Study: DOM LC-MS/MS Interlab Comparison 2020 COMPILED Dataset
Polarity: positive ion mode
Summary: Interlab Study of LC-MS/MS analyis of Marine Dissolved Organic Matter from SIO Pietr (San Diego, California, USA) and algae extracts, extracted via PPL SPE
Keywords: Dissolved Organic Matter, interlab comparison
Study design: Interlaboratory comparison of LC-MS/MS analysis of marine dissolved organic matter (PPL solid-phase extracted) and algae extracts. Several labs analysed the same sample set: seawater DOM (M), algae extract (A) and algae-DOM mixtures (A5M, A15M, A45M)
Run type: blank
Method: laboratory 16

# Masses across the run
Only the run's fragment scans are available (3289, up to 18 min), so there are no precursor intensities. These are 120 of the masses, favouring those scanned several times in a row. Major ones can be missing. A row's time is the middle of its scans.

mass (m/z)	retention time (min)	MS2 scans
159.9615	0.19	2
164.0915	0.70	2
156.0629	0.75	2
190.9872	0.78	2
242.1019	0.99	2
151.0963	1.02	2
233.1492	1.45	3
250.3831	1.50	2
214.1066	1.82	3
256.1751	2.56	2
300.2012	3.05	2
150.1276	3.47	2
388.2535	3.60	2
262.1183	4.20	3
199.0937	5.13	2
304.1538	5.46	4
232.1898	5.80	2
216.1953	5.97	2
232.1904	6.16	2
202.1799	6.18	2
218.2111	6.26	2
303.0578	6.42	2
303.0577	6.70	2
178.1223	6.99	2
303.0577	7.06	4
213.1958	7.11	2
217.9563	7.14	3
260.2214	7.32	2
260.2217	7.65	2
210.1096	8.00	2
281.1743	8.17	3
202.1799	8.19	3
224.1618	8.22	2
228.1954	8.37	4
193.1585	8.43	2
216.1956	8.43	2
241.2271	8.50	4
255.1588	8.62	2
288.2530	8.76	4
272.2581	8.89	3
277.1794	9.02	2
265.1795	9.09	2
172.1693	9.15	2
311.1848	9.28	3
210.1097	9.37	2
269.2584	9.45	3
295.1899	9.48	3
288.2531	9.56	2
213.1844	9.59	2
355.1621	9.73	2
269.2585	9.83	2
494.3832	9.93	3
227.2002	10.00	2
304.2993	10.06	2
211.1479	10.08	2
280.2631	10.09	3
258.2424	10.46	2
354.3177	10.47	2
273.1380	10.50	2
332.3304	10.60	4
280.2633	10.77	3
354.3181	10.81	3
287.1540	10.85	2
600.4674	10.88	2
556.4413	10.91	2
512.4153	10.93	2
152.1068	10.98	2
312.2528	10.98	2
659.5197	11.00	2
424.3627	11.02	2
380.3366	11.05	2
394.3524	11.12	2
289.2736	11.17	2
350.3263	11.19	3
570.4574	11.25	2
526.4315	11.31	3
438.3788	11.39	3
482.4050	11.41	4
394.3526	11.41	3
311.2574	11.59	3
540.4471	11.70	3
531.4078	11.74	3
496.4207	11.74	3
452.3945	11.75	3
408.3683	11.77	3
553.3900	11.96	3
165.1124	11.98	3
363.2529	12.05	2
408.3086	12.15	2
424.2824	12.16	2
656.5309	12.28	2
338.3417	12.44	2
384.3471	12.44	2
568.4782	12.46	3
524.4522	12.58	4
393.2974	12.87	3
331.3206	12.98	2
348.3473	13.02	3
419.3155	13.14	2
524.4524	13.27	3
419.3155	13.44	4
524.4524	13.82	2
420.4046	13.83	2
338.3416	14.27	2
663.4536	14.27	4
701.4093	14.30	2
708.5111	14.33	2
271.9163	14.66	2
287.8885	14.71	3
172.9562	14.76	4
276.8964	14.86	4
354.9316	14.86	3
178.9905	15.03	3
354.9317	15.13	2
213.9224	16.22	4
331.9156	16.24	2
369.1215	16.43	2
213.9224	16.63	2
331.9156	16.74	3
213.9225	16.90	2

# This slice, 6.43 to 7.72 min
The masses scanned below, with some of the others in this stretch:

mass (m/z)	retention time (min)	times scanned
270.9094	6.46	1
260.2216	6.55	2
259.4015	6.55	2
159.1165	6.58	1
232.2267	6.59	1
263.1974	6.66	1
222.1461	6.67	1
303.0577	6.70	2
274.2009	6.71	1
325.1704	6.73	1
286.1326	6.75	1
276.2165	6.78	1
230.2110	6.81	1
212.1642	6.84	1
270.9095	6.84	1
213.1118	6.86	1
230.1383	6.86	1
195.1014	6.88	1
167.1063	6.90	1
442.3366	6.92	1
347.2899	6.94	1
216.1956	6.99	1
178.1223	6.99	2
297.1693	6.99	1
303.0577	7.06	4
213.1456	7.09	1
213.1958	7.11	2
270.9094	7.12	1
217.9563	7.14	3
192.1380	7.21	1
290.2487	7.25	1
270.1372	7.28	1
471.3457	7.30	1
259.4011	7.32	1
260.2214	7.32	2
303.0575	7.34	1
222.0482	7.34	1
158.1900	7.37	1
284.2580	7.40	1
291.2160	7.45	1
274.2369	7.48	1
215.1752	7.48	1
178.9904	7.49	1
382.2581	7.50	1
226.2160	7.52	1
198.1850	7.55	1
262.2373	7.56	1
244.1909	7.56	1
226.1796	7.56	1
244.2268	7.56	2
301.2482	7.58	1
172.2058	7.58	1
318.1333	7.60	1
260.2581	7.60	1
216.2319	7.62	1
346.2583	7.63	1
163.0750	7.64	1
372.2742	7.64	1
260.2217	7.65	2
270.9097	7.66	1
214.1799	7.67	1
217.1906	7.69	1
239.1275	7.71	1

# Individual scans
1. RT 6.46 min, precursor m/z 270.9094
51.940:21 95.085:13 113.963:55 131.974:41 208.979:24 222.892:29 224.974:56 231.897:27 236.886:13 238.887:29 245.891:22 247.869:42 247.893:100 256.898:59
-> Likely inorganic or metal-containing ion.

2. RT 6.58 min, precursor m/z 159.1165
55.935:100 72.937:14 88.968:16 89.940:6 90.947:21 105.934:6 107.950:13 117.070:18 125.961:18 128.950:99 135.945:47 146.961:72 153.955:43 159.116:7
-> Likely inorganic or metal-containing ion.

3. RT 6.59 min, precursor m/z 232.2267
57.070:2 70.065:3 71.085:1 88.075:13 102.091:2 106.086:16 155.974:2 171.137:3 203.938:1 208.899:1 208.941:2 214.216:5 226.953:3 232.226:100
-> The ion is C13H30NO2+.
Assigned peaks: 57.070 = C4H9+; 71.085 = C5H11+; 214.216 = C13H28NO+; 232.226 = C13H30NO2+ (precursor)

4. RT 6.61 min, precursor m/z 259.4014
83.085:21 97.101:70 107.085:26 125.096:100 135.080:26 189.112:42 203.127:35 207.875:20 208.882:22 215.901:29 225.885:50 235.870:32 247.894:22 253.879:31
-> Unknown.

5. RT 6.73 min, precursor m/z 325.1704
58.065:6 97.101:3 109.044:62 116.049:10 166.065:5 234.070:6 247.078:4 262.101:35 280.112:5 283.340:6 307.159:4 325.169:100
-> [M+H]+, C20H21FN2O, CN(C)CCCC1(c2ccc(F)cc2)OCc2cc(C#N)ccc21, Citalopram [level 2]. (Benzenoids / Benzene and substituted derivatives).
Assigned peaks: 58.065 = C3H8N+ dimethyliminium; 109.044 = C7H6F+ fluorobenzyl; 116.049 = C8H6N+; 166.065 = C12H8N+; 262.101 = C18H13FN+; 280.112 = C18H15FNO+; 307.159 = C20H20FN2+; 325.169 = C20H22FN2O+ (precursor)

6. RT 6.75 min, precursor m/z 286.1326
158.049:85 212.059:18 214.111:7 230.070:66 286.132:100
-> C11H20N5O2S+; most likely C11H19N5O2S as [M+H]+. No structure assigned. Likely class: Triazines.
Structure candidates for C11H19N5O2S [M+H]+, most likely first: CSc1nc(NCCC(=O)O)nc(NC(C)(C)C)n1 (in silico) 6%; CNc1nc(NC(C)(C)C)nc(SCCC(=O)O)n1 6%; none of these 88%
Assigned peaks: 212.059 = C7H10N5OS+; 214.111 = C8H16N5S+; 230.070 = C7H12N5O2S+; 286.132 = C11H20N5O2S+ (precursor)

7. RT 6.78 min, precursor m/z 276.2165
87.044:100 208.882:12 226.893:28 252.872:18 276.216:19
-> Formula candidates: C14H30NO4+, score 0.38.

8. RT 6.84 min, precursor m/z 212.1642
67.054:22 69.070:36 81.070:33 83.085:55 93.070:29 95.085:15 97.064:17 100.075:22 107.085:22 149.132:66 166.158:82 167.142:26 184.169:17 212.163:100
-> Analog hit: Dodecanedioic acid | O=C(O)CCCCCCCCCCC(=O)O | [M+H-H2O]+ | delta -0.9840 | +HN -O. 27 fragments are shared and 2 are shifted. Ion formula C12H22NO2+. Treat the relationship as a lead only.
Assigned peaks: 67.054 = C5H7+; 69.070 = C5H9+; 81.070 = C6H9+; 83.085 = C6H11+; 93.070 = C7H9+; 95.085 = C7H11+; 97.064 = C6H9O+; 107.085 = C8H11+; 149.132 = C11H17+; 166.158 = C11H20N+; 167.142 = C11H19O+; 212.163 = C12H22NO2+ (precursor)

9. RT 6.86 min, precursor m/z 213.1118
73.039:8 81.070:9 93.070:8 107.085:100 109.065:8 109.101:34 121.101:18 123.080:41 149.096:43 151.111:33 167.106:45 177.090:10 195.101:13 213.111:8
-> The ion is C11H17O4+.
Assigned peaks: 81.070 = C6H9+; 93.070 = C7H9+; 107.085 = C8H11+; 109.065 = C7H9O+; 109.101 = C8H13+; 121.101 = C9H13+; 123.080 = C8H11O+; 149.096 = C10H13O+; 151.111 = C10H15O+; 167.106 = C10H15O2+; 177.090 = C11H13O2+; 195.101 = C11H15O3+; 213.111 = C11H17O4+ (precursor)

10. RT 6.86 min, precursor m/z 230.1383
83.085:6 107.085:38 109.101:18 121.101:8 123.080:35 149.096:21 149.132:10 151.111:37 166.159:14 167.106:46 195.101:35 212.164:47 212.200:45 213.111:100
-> C11H20NO4+; most likely C11H16O4 as [M+NH4]+. No structure assigned.
Assigned peaks: 83.085 = C6H11+; 107.085 = C8H11+; 109.101 = C8H13+; 121.101 = C9H13+; 123.080 = C8H11O+; 149.096 = C10H13O+; 151.111 = C10H15O+; 167.106 = C10H15O2+; 195.101 = C11H15O3+; 213.111 = C11H17O4+

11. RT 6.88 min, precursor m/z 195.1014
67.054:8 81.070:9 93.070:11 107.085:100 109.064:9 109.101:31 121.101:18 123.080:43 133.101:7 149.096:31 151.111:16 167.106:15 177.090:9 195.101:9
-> Elutes with scan 10, and the two masses fit one molecule, C11H16O4, as [M+NH4]+ there and [M+H-H2O]+ here. The ion is then C11H15O3+.
Assigned peaks: 67.054 = C5H7+; 81.070 = C6H9+; 93.070 = C7H9+; 107.085 = C8H11+; 109.064 = C7H9O+; 109.101 = C8H13+; 121.101 = C9H13+; 123.080 = C8H11O+; 133.101 = C10H13+; 149.096 = C10H13O+; 151.111 = C10H15O+; 167.106 = C10H15O2+; 177.090 = C11H13O2+; 195.101 = C11H15O3+ (precursor)

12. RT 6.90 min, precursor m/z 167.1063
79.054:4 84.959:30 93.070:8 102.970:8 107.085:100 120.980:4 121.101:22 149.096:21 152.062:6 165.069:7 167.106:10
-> The ion is C10H15O2+.
Assigned peaks: 79.054 = C6H7+; 93.070 = C7H9+; 107.085 = C8H11+; 121.101 = C9H13+; 149.096 = C10H13O+; 167.106 = C10H15O2+ (precursor)

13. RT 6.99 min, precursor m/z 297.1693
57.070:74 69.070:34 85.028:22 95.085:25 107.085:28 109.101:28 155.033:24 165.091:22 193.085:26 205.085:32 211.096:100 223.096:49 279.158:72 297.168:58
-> The ion is C16H25O5+.
Assigned peaks: 57.070 = C4H9+; 69.070 = C5H9+; 85.028 = C4H5O2+; 95.085 = C7H11+; 107.085 = C8H11+; 109.101 = C8H13+; 155.033 = C7H7O4+; 165.091 = C10H13O2+; 193.085 = C11H13O3+; 211.096 = C11H15O4+; 223.096 = C12H15O4+; 279.158 = C16H23O4+; 297.168 = C16H25O5+ (precursor)

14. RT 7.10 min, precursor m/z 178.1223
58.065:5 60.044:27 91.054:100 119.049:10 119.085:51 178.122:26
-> Tentatively CC(=O)NC(C)Cc1ccccc1 (C11H15NO, [M+H]+). Likely class: Benzene and substituted derivatives.
Structure candidates for C11H15NO [M+H]+, most likely first: CC(=O)NC(C)Cc1ccccc1 64%; none of these 36%
Assigned peaks: 58.065 = C3H8N+; 60.044 = C2H6NO+; 91.054 = C7H7+; 119.049 = C8H7O+; 119.085 = C9H11+; 178.122 = C11H16NO+ (precursor)

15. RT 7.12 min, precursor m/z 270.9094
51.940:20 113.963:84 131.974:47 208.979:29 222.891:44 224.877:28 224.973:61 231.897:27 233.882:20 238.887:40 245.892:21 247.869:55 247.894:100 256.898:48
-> Likely inorganic or metal-containing ion.

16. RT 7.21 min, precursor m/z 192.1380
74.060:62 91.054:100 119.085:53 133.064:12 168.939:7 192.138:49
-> C12H18NO+; most likely C12H17NO as [M+H]+. No structure assigned. Likely class: Benzene and substituted derivatives.
Structure candidates for C12H17NO [M+H]+, most likely first: N-methyl-N-(1-phenylpropan-2-yl)acetamide, CC(=O)N(C)C(C)Cc1ccccc1 30%; none of these 70%
Assigned peaks: 74.060 = C3H8NO+; 91.054 = C7H7+; 119.085 = C9H11+; 133.064 = C9H9O+; 192.138 = C12H18NO+ (precursor)

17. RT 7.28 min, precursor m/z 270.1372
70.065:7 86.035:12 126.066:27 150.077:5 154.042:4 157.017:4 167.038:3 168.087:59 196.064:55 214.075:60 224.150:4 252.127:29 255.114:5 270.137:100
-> C11H20N5OS+; most likely C11H19N5OS as [M+H]+. No structure assigned. Likely class: Triazines.
Structure candidates for C11H19N5OS [M+H]+, most likely first: CS(=O)c1nc(NC2CC2)nc(NC(C)(C)C)n1 49%; none of these 51%
Assigned peaks: 70.065 = C4H8N+; 126.066 = C5H8N3O+; 150.077 = C6H8N5+; 154.042 = C6H8N3S+; 157.017 = C4H5N4OS+; 167.038 = C6H7N4S+; 168.087 = C6H10N5O+; 196.064 = C7H10N5S+; 214.075 = C7H12N5OS+; 224.150 = C10H18N5O+; 252.127 = C11H18N5S+; 270.137 = C11H20N5OS+ (precursor)

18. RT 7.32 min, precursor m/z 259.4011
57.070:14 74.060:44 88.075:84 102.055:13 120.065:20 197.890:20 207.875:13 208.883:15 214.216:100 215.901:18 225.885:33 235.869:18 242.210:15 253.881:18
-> No confident match or formula.

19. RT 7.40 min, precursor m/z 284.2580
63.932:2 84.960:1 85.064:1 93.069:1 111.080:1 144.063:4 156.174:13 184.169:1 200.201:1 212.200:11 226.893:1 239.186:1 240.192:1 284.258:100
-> The ion is C17H34NO2+.
Assigned peaks: 85.064 = C5H9O+; 93.069 = C7H9+; 111.080 = C7H11O+; 156.174 = C10H22N+; 184.169 = C11H22NO+; 200.201 = C12H26NO+; 212.200 = C13H26NO+; 284.258 = C17H34NO2+ (precursor)

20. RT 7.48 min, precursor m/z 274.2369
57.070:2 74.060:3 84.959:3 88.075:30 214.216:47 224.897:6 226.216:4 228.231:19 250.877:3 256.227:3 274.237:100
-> The ion is C15H32NO3+.
Assigned peaks: 57.070 = C4H9+; 74.060 = C3H8NO+; 88.075 = C4H10NO+; 214.216 = C13H28NO+; 226.216 = C14H28NO+; 228.231 = C14H30NO+; 256.227 = C15H30NO2+; 274.237 = C15H32NO3+ (precursor)

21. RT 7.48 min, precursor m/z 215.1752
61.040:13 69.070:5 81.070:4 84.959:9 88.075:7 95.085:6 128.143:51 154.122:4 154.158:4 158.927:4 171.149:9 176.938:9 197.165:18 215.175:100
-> C11H23N2O2+; most likely C11H22N2O2 as [M+H]+. No structure assigned.
Assigned peaks: 69.070 = C5H9+; 81.070 = C6H9+; 88.075 = C4H10NO+; 95.085 = C7H11+; 128.143 = C8H18N+; 154.122 = C9H16NO+; 154.158 = C10H20N+; 171.149 = C9H19N2O+; 197.165 = C11H21N2O+; 215.175 = C11H23N2O2+ (precursor)

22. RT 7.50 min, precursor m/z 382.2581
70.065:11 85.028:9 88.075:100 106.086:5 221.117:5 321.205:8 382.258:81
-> C21H36NO5+; most likely C21H35NO5 as [M+H]+. No structure assigned.
Assigned peaks: 70.065 = C4H8N+; 85.028 = C4H5O2+; 88.075 = C4H10NO+; 106.086 = C4H12NO2+; 221.117 = C13H17O3+; 321.205 = C19H29O4+; 382.258 = C21H36NO5+ (precursor)

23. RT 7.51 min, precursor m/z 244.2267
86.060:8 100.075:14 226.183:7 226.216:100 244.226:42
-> C14H30NO2+; most likely C14H29NO2 as [M+H]+. No structure assigned.
Assigned peaks: 86.060 = C4H8NO+; 100.075 = C5H10NO+; 226.216 = C14H28NO+; 244.226 = C14H30NO2+ (precursor)

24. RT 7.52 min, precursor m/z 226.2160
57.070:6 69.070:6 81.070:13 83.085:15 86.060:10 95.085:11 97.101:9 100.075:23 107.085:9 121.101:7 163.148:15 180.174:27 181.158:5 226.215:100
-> The ion is C14H28NO+.
Assigned peaks: 57.070 = C4H9+; 69.070 = C5H9+; 81.070 = C6H9+; 83.085 = C6H11+; 86.060 = C4H8NO+; 95.085 = C7H11+; 97.101 = C7H13+; 100.075 = C5H10NO+; 107.085 = C8H11+; 121.101 = C9H13+; 163.148 = C12H19+; 180.174 = C12H22N+; 181.158 = C12H21O+; 226.215 = C14H28NO+ (precursor)

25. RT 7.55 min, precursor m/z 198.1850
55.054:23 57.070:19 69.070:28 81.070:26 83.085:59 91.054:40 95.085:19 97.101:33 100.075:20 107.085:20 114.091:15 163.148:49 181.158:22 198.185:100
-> The ion is C12H24NO+.
Assigned peaks: 55.054 = C4H7+; 57.070 = C4H9+; 69.070 = C5H9+; 81.070 = C6H9+; 83.085 = C6H11+; 91.054 = C7H7+; 95.085 = C7H11+; 97.101 = C7H13+; 100.075 = C5H10NO+; 107.085 = C8H11+; 114.091 = C6H12NO+; 163.148 = C12H19+; 181.158 = C12H21O+; 198.185 = C12H24NO+ (precursor)

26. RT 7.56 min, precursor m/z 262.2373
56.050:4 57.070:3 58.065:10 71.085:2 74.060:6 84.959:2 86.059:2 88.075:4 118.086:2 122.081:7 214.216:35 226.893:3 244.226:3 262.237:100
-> The ion is C14H32NO3+.
Assigned peaks: 56.050 = C3H6N+; 57.070 = C4H9+; 58.065 = C3H8N+; 71.085 = C5H11+; 74.060 = C3H8NO+; 86.059 = C4H8NO+; 88.075 = C4H10NO+; 118.086 = C5H12NO2+; 122.081 = C4H12NO3+; 214.216 = C13H28NO+; 244.226 = C14H30NO2+; 262.237 = C14H32NO3+ (precursor)

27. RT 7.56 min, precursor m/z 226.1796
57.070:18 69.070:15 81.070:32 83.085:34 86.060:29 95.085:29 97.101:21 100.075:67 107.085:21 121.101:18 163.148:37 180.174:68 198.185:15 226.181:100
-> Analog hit: FA 13:1;O2 | [M+H-H2O]+ | delta -0.9840 | +HN -O. 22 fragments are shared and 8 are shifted. Ion formula C13H24NO2+. The link is tentative.
Assigned peaks: 57.070 = C4H9+; 69.070 = C5H9+; 81.070 = C6H9+; 83.085 = C6H11+; 95.085 = C7H11+; 97.101 = C7H13+; 100.075 = C5H10NO+; 107.085 = C8H11+; 121.101 = C9H13+; 163.148 = C12H19+; 180.174 = C12H22N+; 226.181 = C13H24NO2+ (precursor)

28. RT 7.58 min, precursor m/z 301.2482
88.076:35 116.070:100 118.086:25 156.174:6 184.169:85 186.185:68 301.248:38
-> The ion is C16H33N2O3+.
Assigned peaks: 88.076 = C4H10NO+; 116.070 = C5H10NO2+; 118.086 = C5H12NO2+; 156.174 = C10H22N+; 184.169 = C11H22NO+; 186.185 = C11H24NO+; 301.248 = C16H33N2O3+ (precursor)

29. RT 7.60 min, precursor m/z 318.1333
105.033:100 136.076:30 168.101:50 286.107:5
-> C17H20NO5+; most likely C17H19NO5 as [M+H]+. No structure assigned.
Structure candidates for C17H19NO5 [M+H]+, most likely first: COC(=O)C1C(OC(=O)c2ccccc2)CC2CCC1N2C=O 25%; none of these 75%
Assigned peaks: 105.033 = C7H5O+; 136.076 = C8H10NO+; 168.101 = C9H14NO2+; 286.107 = C16H16NO4+

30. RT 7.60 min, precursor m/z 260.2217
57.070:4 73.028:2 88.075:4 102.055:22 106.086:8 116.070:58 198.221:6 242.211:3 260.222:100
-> The ion is C14H30NO3+.
Assigned peaks: 57.070 = C4H9+; 73.028 = C3H5O2+; 88.075 = C4H10NO+; 102.055 = C4H8NO2+; 106.086 = C4H12NO2+; 116.070 = C5H10NO2+; 198.221 = C13H28N+; 242.211 = C14H28NO2+; 260.222 = C14H30NO3+ (precursor)

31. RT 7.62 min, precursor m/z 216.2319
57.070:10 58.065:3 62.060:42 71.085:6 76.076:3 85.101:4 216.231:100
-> C13H30NO+; most likely C13H29NO as [M+H]+. No structure assigned.
Structure candidates for C13H29NO [M+H]+, most likely first: 2-(undecan-2-ylamino)ethanol, CCCCCCCCCC(C)NCCO 28%; none of these 72%
Assigned peaks: 57.070 = C4H9+; 58.065 = C3H8N+; 62.060 = C2H8NO+; 71.085 = C5H11+; 76.076 = C3H10NO+; 85.101 = C6H13+; 216.231 = C13H30NO+ (precursor)

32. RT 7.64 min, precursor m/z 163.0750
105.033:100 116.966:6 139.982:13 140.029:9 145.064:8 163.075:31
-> The ion is C10H11O2+.
Assigned peaks: 105.033 = C7H5O+; 145.064 = C10H9O+; 163.075 = C10H11O2+ (precursor)

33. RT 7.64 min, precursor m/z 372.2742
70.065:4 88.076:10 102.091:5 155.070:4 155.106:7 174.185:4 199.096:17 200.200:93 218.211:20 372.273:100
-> Best ion formula, uncertain: C20H38NO5+.
Assigned peaks: 70.065 = C4H8N+; 88.076 = C4H10NO+; 102.091 = C5H12NO+; 155.070 = C8H11O3+; 155.106 = C9H15O2+; 174.185 = C10H24NO+; 199.096 = C10H15O4+; 200.200 = C12H26NO+; 218.211 = C12H28NO2+; 372.273 = C20H38NO5+ (precursor)

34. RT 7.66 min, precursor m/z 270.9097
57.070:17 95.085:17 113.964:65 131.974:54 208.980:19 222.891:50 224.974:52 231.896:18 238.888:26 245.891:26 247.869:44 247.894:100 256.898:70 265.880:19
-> Likely inorganic or metal-containing ion.

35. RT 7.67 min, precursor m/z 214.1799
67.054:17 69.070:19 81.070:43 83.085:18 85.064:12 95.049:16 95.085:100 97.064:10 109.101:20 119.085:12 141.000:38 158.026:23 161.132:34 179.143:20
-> C12H24NO2+; most likely C12H20O2 as [M+NH4]+. No structure assigned.
Assigned peaks: 67.054 = C5H7+; 69.070 = C5H9+; 81.070 = C6H9+; 83.085 = C6H11+; 85.064 = C5H9O+; 95.049 = C6H7O+; 95.085 = C7H11+; 97.064 = C6H9O+; 109.101 = C8H13+; 119.085 = C9H11+; 161.132 = C12H17+; 179.143 = C12H19O+

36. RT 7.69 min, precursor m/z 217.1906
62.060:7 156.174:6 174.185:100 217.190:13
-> The ion is C11H25N2O2+. Likely class: Carboxylic acids and derivatives.
Assigned peaks: 62.060 = C2H8NO+; 156.174 = C10H22N+; 174.185 = C10H24NO+; 217.190 = C11H25N2O2+ (precursor)

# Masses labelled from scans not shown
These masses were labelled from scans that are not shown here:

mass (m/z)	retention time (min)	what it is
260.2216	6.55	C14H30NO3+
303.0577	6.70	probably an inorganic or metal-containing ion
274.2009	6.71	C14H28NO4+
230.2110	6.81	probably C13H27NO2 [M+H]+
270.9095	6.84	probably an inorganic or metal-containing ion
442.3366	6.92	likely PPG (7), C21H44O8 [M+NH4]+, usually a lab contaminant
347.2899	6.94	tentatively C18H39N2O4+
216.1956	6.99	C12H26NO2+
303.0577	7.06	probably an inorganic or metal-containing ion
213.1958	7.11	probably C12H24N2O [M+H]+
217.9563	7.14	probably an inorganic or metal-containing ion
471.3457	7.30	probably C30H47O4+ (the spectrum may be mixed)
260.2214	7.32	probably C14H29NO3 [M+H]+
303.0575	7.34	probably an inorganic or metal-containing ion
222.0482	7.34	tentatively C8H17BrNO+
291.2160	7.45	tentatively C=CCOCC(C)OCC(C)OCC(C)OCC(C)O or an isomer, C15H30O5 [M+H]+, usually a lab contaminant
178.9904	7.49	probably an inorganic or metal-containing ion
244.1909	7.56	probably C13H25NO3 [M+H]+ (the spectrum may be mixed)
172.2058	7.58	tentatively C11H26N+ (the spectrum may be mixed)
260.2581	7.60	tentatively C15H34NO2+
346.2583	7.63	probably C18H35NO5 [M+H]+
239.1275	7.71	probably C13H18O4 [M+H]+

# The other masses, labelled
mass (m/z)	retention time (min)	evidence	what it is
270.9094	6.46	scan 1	probably an inorganic or metal-containing ion
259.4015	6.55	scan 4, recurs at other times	not assigned (perhaps background, or a peak's tail)
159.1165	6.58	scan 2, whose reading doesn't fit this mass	not assigned
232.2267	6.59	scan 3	C13H30NO2+
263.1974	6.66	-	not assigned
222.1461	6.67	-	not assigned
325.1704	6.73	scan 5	putatively Citalopram, C20H21FN2O [M+H]+
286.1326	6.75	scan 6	probably C11H19N5O2S [M+H]+
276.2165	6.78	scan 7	not assigned
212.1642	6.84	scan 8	C12H22NO2+
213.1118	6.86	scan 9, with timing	probably [M+H]+ of the molecule that gives 230.1383 (C11H16O4)
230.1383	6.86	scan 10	probably C11H16O4 [M+NH4]+
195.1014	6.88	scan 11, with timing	probably [M+H-H2O]+ of the molecule that gives 230.1383 (C11H16O4)
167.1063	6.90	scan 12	C10H15O2+
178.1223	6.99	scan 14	tentatively CC(=O)NC(C)Cc1ccccc1, C11H15NO [M+H]+
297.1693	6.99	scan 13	C16H25O5+
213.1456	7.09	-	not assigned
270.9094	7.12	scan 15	probably an inorganic or metal-containing ion
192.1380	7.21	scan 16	probably C12H17NO [M+H]+
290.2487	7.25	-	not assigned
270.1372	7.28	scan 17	probably C11H19N5OS [M+H]+
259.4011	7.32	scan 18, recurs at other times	not assigned (perhaps background, or a peak's tail)
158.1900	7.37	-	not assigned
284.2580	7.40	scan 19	C17H34NO2+
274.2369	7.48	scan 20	C15H32NO3+
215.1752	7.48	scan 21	probably C11H22N2O2 [M+H]+
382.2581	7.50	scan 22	probably C21H35NO5 [M+H]+
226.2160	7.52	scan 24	C14H28NO+
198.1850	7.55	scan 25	C12H24NO+
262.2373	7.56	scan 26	C14H32NO3+
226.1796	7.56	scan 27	C13H24NO2+
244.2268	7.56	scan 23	probably C14H29NO2 [M+H]+
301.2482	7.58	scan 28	C16H33N2O3+
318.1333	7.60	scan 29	probably C17H19NO5 [M+H]+
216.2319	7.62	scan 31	probably C13H29NO [M+H]+
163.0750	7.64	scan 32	C10H11O2+
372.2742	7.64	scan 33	tentatively C20H38NO5+
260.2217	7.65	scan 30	C14H30NO3+
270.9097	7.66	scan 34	probably an inorganic or metal-containing ion
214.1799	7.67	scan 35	probably C12H20O2 [M+NH4]+
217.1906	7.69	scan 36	C11H25N2O2+

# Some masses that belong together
- At 6.86 min, 3 masses probably come from one molecule, C11H16O4: 230.1383 [M+NH4]+, 213.1118 [M+H]+ and 195.1014 [M+H-H2O]+.